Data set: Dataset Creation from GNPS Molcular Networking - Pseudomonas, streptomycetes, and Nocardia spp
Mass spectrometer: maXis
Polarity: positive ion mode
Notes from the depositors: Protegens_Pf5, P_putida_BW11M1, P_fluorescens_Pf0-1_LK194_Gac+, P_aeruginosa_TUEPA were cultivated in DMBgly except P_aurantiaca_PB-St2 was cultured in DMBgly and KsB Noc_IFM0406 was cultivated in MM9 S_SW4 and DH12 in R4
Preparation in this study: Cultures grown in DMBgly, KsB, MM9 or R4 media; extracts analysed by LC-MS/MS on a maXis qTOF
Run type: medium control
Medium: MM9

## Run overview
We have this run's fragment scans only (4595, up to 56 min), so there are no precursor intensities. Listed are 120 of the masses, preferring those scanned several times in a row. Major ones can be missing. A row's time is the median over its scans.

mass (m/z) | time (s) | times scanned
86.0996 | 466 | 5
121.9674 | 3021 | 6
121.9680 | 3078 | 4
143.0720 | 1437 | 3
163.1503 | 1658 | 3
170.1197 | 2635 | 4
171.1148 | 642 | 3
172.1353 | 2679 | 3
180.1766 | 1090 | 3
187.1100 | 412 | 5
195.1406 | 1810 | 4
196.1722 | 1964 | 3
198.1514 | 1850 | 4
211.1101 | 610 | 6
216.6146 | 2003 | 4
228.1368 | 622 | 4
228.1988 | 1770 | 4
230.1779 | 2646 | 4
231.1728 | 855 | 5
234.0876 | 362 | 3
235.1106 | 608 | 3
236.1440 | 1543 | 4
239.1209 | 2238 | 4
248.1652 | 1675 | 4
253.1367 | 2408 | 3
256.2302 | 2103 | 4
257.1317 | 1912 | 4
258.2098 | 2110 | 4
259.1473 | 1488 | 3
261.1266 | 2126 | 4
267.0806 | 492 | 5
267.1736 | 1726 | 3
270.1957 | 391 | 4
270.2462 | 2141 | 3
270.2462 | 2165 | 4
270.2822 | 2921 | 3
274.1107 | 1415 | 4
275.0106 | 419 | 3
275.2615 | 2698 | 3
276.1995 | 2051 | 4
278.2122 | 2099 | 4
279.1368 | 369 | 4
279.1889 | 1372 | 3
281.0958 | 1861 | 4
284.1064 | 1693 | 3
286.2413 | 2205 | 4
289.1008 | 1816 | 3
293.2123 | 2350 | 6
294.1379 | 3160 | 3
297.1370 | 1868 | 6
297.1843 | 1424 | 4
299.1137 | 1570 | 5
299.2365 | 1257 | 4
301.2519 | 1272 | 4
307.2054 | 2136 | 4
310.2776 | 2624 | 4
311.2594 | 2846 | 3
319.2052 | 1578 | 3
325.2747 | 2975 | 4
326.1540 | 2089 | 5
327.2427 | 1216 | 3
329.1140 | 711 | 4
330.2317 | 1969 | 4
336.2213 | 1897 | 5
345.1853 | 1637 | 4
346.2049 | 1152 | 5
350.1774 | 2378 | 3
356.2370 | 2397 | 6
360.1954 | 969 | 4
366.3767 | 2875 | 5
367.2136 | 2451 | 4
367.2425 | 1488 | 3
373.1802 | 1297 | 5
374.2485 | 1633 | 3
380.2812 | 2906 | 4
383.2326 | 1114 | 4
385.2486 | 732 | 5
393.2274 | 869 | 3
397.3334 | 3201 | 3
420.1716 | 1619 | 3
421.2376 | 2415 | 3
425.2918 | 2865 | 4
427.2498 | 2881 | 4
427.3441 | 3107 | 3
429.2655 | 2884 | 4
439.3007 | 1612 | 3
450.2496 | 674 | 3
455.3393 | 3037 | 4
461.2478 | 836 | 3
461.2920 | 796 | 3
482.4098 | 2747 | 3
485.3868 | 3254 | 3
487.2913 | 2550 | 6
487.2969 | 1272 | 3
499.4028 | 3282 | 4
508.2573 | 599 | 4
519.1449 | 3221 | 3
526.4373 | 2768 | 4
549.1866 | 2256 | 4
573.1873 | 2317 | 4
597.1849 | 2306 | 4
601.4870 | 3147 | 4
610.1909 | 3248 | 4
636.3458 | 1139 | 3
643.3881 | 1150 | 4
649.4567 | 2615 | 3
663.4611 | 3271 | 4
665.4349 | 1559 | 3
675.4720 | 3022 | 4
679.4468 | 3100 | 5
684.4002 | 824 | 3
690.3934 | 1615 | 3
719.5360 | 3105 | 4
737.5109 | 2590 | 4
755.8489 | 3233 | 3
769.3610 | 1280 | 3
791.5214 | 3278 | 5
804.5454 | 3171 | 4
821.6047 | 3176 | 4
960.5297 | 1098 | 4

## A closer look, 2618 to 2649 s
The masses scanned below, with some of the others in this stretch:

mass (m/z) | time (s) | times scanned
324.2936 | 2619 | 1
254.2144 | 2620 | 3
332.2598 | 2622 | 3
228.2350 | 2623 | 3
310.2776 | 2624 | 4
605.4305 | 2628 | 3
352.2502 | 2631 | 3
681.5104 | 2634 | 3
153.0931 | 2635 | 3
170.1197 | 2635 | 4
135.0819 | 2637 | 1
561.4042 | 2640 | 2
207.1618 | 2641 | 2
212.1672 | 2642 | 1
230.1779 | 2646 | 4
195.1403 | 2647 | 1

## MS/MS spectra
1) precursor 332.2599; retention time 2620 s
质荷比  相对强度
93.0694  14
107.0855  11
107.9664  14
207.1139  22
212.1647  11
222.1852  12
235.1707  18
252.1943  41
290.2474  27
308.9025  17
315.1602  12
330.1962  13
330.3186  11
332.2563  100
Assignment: The ion is C19H35NNaO2+. This ion alone may not settle the call.

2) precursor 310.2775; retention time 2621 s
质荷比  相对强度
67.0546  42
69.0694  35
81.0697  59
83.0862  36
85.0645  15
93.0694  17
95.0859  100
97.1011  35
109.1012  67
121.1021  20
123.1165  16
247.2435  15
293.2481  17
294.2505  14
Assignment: The ion is C19H36NO2+. Confidence 1.00.
Fragment ions: 293.2481 = C19H33O2+; 123.1165 = C9H15+; 121.1021 = C9H13+; 109.1012 = C8H13+; 97.1011 = C7H13+; 95.0859 = C7H11+; 93.0694 = C7H9+; 85.0645 = C5H9O+; 83.0862 = C6H11+; 81.0697 = C6H9+; 69.0694 = C5H9+; 67.0546 = C5H7+

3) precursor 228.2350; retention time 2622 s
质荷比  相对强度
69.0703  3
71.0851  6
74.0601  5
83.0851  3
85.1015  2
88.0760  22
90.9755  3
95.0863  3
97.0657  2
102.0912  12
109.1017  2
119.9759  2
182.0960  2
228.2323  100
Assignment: Likely Tetradecanamide, CCCCCCCCCCCCCC(N)=O or a close isomer (C14H29NO, [M+H]+). Confidence 0.86.
Fragment ions: 228.2323 = C14H30NO+ precursor; 109.1017 = C8H13+; 102.0912 = C5H12NO+; 97.0657 = C6H9O+; 95.0863 = C7H11+; 88.0760 = C4H10NO+; 85.1015 = C6H13+; 83.0851 = C6H11+; 74.0601 = C3H8NO+; 71.0851 = C5H11+; 69.0703 = C5H9+

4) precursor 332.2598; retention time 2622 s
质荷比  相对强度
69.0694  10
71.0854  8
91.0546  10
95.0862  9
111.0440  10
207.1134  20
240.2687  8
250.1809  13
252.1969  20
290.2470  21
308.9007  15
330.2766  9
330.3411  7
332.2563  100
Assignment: The ion is C19H35NNaO2+. This ion alone may not settle the call.

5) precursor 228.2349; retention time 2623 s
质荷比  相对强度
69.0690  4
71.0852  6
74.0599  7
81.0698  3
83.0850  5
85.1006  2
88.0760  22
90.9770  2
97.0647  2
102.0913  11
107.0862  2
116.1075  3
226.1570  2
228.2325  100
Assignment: Likely Tetradecanamide, CCCCCCCCCCCCCC(N)=O or a close isomer (C14H29NO, [M+H]+). Confidence 0.88.
Fragment ions: 228.2325 = C14H30NO+ precursor; 116.1075 = C6H14NO+; 107.0862 = C8H11+; 102.0913 = C5H12NO+; 97.0647 = C6H9O+; 88.0760 = C4H10NO+; 85.1006 = C6H13+; 83.0850 = C6H11+; 81.0698 = C6H9+; 74.0599 = C3H8NO+; 71.0852 = C5H11+; 69.0690 = C5H9+

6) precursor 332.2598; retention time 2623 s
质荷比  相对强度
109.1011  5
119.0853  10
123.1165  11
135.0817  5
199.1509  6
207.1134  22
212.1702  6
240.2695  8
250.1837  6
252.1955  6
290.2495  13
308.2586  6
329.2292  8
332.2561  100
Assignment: The ion is C19H35NNaO2+. This ion alone may not settle the call.

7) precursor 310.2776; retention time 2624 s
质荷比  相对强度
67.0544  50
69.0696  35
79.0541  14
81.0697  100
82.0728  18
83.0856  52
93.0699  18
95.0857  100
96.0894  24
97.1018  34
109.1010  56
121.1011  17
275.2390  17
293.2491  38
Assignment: Likely formula C19H32O2 ([M+NH4]+, ion C19H36NO2+). Confidence 0.85.
Fragment ions: 121.1011 = C9H13+; 109.1010 = C8H13+; 97.1018 = C7H13+; 95.0857 = C7H11+; 93.0699 = C7H9+; 83.0856 = C6H11+; 81.0697 = C6H9+; 79.0541 = C6H7+; 69.0696 = C5H9+; 67.0544 = C5H7+

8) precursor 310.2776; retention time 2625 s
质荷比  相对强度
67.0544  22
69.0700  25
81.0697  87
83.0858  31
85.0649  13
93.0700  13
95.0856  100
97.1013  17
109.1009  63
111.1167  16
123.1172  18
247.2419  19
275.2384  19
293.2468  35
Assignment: Likely formula C19H32O2 ([M+NH4]+, ion C19H36NO2+). Confidence 0.84.
Fragment ions: 293.2468 = C19H33O2+; 247.2419 = C18H31+; 123.1172 = C9H15+; 111.1167 = C8H15+; 109.1009 = C8H13+; 97.1013 = C7H13+; 95.0856 = C7H11+; 93.0700 = C7H9+; 85.0649 = C5H9O+; 83.0858 = C6H11+; 81.0697 = C6H9+; 69.0700 = C5H9+; 67.0544 = C5H7+

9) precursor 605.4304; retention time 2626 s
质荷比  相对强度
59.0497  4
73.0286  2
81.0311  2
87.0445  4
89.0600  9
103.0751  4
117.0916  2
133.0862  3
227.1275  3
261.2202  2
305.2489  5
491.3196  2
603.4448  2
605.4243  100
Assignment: Likely Polidocanol, CCCCCCCCCCCCOCCOCCOCCOCCOCCOCCOCCOCCOCCO or a close isomer (C30H62O10, [M+Na]+). This scan alone may not settle the call. Confidence 0.80.
Fragment ions: 605.4243 = C30H62NaO10+ precursor; 491.3196 = C23H48NaO9+; 305.2489 = C20H33O2+; 227.1275 = C12H19O4+; 133.0862 = C6H13O3+; 117.0916 = C6H13O2+; 103.0751 = C5H11O2+; 89.0600 = C4H9O2+; 87.0445 = C4H7O2+; 81.0311 = C3H6NaO+; 73.0286 = C3H5O2+; 59.0497 = C3H7O+

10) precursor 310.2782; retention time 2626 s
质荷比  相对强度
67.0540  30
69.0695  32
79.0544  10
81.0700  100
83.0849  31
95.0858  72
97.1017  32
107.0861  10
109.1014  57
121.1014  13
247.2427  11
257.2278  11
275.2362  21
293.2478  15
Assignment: Likely formula C19H32O2 ([M+NH4]+, ion C19H36NO2+). Confidence 0.84.
Fragment ions: 293.2478 = C19H33O2+; 275.2362 = C19H31O+; 247.2427 = C18H31+; 121.1014 = C9H13+; 109.1014 = C8H13+; 107.0861 = C8H11+; 97.1017 = C7H13+; 95.0858 = C7H11+; 83.0849 = C6H11+; 81.0700 = C6H9+; 79.0544 = C6H7+; 69.0695 = C5H9+; 67.0540 = C5H7+

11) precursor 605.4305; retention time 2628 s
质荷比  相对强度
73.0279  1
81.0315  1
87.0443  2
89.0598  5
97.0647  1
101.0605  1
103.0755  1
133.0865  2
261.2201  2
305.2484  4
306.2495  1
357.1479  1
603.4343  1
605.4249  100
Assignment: Tentatively Polidocanol, CCCCCCCCCCCCOCCOCCOCCOCCOCCOCCOCCOCCOCCO or a related isomer (C30H62O10, [M+Na]+). Confidence 0.58.
Fragment ions: 605.4249 = C30H62NaO10+ precursor; 305.2484 = C20H33O2+; 133.0865 = C6H13O3+; 103.0755 = C5H11O2+; 101.0605 = C5H9O2+; 97.0647 = C6H9O+; 89.0598 = C4H9O2+; 87.0443 = C4H7O2+; 81.0315 = C3H6NaO+; 73.0279 = C3H5O2+

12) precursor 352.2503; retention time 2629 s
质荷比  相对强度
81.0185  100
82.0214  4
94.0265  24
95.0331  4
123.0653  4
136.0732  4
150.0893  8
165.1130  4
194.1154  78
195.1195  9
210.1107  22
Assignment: Likely formula C18H35NO4 ([M+Na]+, ion C18H35NNaO4+). Confidence 0.76.
Chance of each structure for C18H35NO4 [M+Na]+: CCCCCCCCC1OOC(CCCCCCCC(N)=O)O1 (in silico): 0.19; something else: 0.81
Fragment ions: 210.1107 = C9H17NNaO3+; 194.1154 = C9H17NNaO2+; 165.1130 = C7H17O4+; 150.0893 = C7H13NNaO+; 136.0732 = C6H11NNaO+; 123.0653 = C4H11O4+; 95.0331 = C2H7O4+; 94.0265 = C3H5NNaO+

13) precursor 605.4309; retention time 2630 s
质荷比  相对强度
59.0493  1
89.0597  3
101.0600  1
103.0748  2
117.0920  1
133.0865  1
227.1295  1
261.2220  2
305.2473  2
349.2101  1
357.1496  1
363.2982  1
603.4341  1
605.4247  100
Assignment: Likely Polidocanol, CCCCCCCCCCCCOCCOCCOCCOCCOCCOCCOCCOCCOCCO or a close isomer (C30H62O10, [M+Na]+). This scan alone may not settle the call. Confidence 0.83.
Fragment ions: 605.4247 = C30H62NaO10+ precursor; 305.2473 = C20H33O2+; 261.2220 = C18H29O+; 133.0865 = C6H13O3+; 117.0920 = C6H13O2+; 103.0748 = C5H11O2+; 101.0600 = C5H9O2+; 89.0597 = C4H9O2+; 59.0493 = C3H7O+

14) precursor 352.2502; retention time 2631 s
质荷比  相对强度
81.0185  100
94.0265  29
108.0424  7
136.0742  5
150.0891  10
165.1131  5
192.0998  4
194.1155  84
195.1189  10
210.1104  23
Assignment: Likely formula C18H35NO4 ([M+Na]+, ion C18H35NNaO4+). Confidence 0.77.
Chance of each structure for C18H35NO4 [M+Na]+: CCCCCCCCC1OOC(CCCCCCCC(N)=O)O1 (in silico): 0.19; something else: 0.81
Fragment ions: 210.1104 = C9H17NNaO3+; 194.1155 = C9H17NNaO2+; 192.0998 = C9H15NNaO2+; 165.1131 = C7H17O4+; 150.0891 = C7H13NNaO+; 136.0742 = C6H11NNaO+; 108.0424 = C4H7NNaO+; 94.0265 = C3H5NNaO+

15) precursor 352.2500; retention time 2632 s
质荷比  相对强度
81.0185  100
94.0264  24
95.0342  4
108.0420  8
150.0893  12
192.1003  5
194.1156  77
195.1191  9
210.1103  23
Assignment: Likely formula C18H35NO4 ([M+Na]+, ion C18H35NNaO4+). Confidence 0.77.
Chance of each structure for C18H35NO4 [M+Na]+: CCCCCCCCC1OOC(CCCCCCCC(N)=O)O1 (in silico): 0.19; something else: 0.81
Fragment ions: 210.1103 = C9H17NNaO3+; 194.1156 = C9H17NNaO2+; 192.1003 = C9H15NNaO2+; 150.0893 = C7H13NNaO+; 108.0420 = C4H7NNaO+; 95.0342 = C2H7O4+; 94.0264 = C3H5NNaO+

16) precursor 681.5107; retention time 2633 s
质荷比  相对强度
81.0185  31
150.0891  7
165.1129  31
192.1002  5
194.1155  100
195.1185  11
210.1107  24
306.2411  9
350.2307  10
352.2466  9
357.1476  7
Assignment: Comes out with scan 12, and the two masses fit one molecule, C18H35NO4, as [M+Na]+ there and [2M+Na]+ here. The ion is then C36H70N2NaO8+.
Fragment ions: 352.2466 = C18H35NNaO4+; 350.2307 = C18H33NNaO4+; 306.2411 = C17H33NNaO2+; 210.1107 = C9H17NNaO3+; 194.1155 = C9H17NNaO2+; 192.1002 = C9H15NNaO2+; 165.1129 = C7H17O4+; 150.0891 = C7H13NNaO+

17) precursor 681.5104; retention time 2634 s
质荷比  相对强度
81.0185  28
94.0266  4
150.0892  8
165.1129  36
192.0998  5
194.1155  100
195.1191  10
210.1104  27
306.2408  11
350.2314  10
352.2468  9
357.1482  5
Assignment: Comes out with scan 12, and the two masses fit one molecule, C18H35NO4, as [M+Na]+ there and [2M+Na]+ here. The ion is then C36H70N2NaO8+.
Fragment ions: 352.2468 = C18H35NNaO4+; 350.2314 = C18H33NNaO4+; 306.2408 = C17H33NNaO2+; 210.1104 = C9H17NNaO3+; 194.1155 = C9H17NNaO2+; 192.0998 = C9H15NNaO2+; 165.1129 = C7H17O4+; 150.0892 = C7H13NNaO+; 94.0266 = C3H5NNaO+

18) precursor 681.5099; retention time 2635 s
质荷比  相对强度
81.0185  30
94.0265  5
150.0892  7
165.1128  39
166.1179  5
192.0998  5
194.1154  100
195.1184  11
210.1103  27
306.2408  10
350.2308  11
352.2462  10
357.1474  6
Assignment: Elutes with scan 12, and together they fit one molecule, C18H35NO4, as [M+Na]+ there and [2M+Na]+ here. So this ion is probably C36H70N2NaO8+.
Fragment ions: 352.2462 = C18H35NNaO4+; 350.2308 = C18H33NNaO4+; 306.2408 = C17H33NNaO2+; 210.1103 = C9H17NNaO3+; 194.1154 = C9H17NNaO2+; 192.0998 = C9H15NNaO2+; 165.1128 = C7H17O4+; 150.0892 = C7H13NNaO+; 94.0265 = C3H5NNaO+

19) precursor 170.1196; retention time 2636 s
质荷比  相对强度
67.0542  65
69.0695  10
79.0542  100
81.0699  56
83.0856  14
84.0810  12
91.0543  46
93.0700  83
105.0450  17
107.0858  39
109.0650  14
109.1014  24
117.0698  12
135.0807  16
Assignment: The ion is C9H16NO2+. Confidence 1.00.
Fragment ions: 135.0807 = C9H11O+; 117.0698 = C9H9+; 109.1014 = C8H13+; 109.0650 = C7H9O+; 107.0858 = C8H11+; 93.0700 = C7H9+; 91.0543 = C7H7+; 84.0810 = C5H10N+; 83.0856 = C6H11+; 81.0699 = C6H9+; 79.0542 = C6H7+; 69.0695 = C5H9+; 67.0542 = C5H7+

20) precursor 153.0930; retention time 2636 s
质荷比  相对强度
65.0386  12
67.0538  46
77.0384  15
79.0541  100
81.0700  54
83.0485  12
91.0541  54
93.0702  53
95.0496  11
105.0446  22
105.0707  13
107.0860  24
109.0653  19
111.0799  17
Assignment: The ion is C9H13O2+. Confidence 0.92.
Fragment ions: 111.0799 = C7H11O+; 109.0653 = C7H9O+; 107.0860 = C8H11+; 105.0707 = C8H9+; 95.0496 = C6H7O+; 93.0702 = C7H9+; 91.0541 = C7H7+; 83.0485 = C5H7O+; 81.0700 = C6H9+; 79.0541 = C6H7+; 77.0384 = C6H5+; 67.0538 = C5H7+; 65.0386 = C5H5+

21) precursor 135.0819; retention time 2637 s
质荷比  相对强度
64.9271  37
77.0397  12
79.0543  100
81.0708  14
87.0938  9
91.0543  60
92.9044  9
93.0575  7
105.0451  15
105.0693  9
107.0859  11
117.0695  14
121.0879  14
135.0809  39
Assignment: Likely formula C9H10O ([M+H]+, ion C9H11O+). Confidence 0.88.
Chance of each structure for C9H10O [M+H]+: 2-Phenylpropanal, CC(C=O)c1ccccc1: 0.13; 4-Ethylbenzaldehyde, CCc1ccc(C=O)cc1: 0.13; something else: 0.74
Fragment ions: 135.0809 = C9H11O+ precursor; 117.0695 = C9H9+; 107.0859 = C8H11+; 105.0693 = C8H9+; 91.0543 = C7H7+; 81.0708 = C6H9+; 79.0543 = C6H7+

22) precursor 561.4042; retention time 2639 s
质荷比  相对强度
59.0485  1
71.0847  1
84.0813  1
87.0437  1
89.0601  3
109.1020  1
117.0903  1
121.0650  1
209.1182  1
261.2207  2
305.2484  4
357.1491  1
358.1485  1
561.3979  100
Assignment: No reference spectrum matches. No formula scored well. By mass alone: 121.0650 C8H9O+, 89.0601 C4H9O2+, 87.0437 C4H7O2+, 84.0813 C5H10N+.

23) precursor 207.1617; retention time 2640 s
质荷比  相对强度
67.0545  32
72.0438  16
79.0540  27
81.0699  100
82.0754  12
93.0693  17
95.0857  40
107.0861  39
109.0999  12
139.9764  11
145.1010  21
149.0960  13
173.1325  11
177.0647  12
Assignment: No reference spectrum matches. No formula scored well. By mass alone: 149.0960 C10H13O+.

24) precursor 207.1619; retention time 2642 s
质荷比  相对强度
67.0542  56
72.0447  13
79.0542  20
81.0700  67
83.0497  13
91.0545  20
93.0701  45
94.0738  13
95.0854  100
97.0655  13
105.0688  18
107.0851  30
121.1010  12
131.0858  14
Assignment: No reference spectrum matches. No formula scored well.

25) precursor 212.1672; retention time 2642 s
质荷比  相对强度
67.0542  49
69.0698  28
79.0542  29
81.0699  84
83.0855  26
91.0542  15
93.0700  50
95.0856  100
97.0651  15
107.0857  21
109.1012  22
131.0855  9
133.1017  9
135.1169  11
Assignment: The ion is C12H22NO2+. Confidence 1.00.
Chance of each structure: 12-amino-12-oxododecanoic acid, NC(=O)CCCCCCCCCCC(=O)O as [M+H-H2O]+ (in silico): 0.06; azacyclotridecane-2,13-dione, O=C1CCCCCCCCCCC(=O)N1 as [M+H]+: 0.06; something else: 0.88
Fragment ions: 135.1169 = C10H15+; 133.1017 = C10H13+; 131.0855 = C10H11+; 109.1012 = C8H13+; 107.0857 = C8H11+; 97.0651 = C6H9O+; 95.0856 = C7H11+; 93.0700 = C7H9+; 91.0542 = C7H7+; 83.0855 = C6H11+; 81.0699 = C6H9+; 79.0542 = C6H7+; 69.0698 = C5H9+; 67.0542 = C5H7+

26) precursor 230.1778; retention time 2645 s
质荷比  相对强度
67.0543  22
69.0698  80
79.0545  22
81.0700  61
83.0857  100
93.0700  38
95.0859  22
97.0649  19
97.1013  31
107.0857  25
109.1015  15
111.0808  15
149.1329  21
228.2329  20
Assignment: The ion is C12H24NO3+. Confidence 1.00.
Fragment ions: 149.1329 = C11H17+; 111.0808 = C7H11O+; 109.1015 = C8H13+; 107.0857 = C8H11+; 97.1013 = C7H13+; 97.0649 = C6H9O+; 95.0859 = C7H11+; 93.0700 = C7H9+; 83.0857 = C6H11+; 81.0700 = C6H9+; 79.0545 = C6H7+; 69.0698 = C5H9+; 67.0543 = C5H7+

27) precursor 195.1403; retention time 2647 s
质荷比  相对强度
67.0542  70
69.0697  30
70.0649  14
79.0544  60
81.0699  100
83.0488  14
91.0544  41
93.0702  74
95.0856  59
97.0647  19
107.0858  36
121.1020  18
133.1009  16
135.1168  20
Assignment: Level 4: C12H19O2+.
Fragment ions: 135.1168 = C10H15+; 133.1009 = C10H13+; 121.1020 = C9H13+; 107.0858 = C8H11+; 97.0647 = C6H9O+; 95.0856 = C7H11+; 93.0702 = C7H9+; 91.0544 = C7H7+; 83.0488 = C5H7O+; 81.0699 = C6H9+; 79.0544 = C6H7+; 69.0697 = C5H9+; 67.0542 = C5H7+

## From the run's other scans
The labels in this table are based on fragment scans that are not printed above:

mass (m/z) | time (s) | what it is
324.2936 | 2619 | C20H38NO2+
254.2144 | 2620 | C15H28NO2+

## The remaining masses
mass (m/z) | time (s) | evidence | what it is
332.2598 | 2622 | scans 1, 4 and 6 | probably C19H35NNaO2+
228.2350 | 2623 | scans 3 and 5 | likely Tetradecanamide or an isomer, C14H29NO [M+H]+, usually a lab contaminant
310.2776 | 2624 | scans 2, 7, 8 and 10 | probably C19H32O2 [M+NH4]+
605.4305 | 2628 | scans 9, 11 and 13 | likely Polidocanol or an isomer, C30H62O10 [M+Na]+, usually a lab contaminant
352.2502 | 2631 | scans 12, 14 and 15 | probably C18H35NO4 [M+Na]+
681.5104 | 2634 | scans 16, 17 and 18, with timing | probably [2M+Na]+ of the molecule that gives 352.2502 (C18H35NO4)
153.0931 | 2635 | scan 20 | C9H13O2+
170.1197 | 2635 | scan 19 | C9H16NO2+
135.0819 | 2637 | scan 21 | probably C9H10O [M+H]+
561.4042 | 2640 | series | probably an ethoxylated polymer, in a series with steps of C2H4O
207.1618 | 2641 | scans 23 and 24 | unassigned
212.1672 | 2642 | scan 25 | C12H22NO2+
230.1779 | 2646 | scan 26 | C12H24NO3+
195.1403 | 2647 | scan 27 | C12H19O2+

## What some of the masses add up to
- At 2631 s, 2 masses probably come from one molecule, C18H35NO4: 352.2502 [M+Na]+ and 681.5104 [2M+Na]+.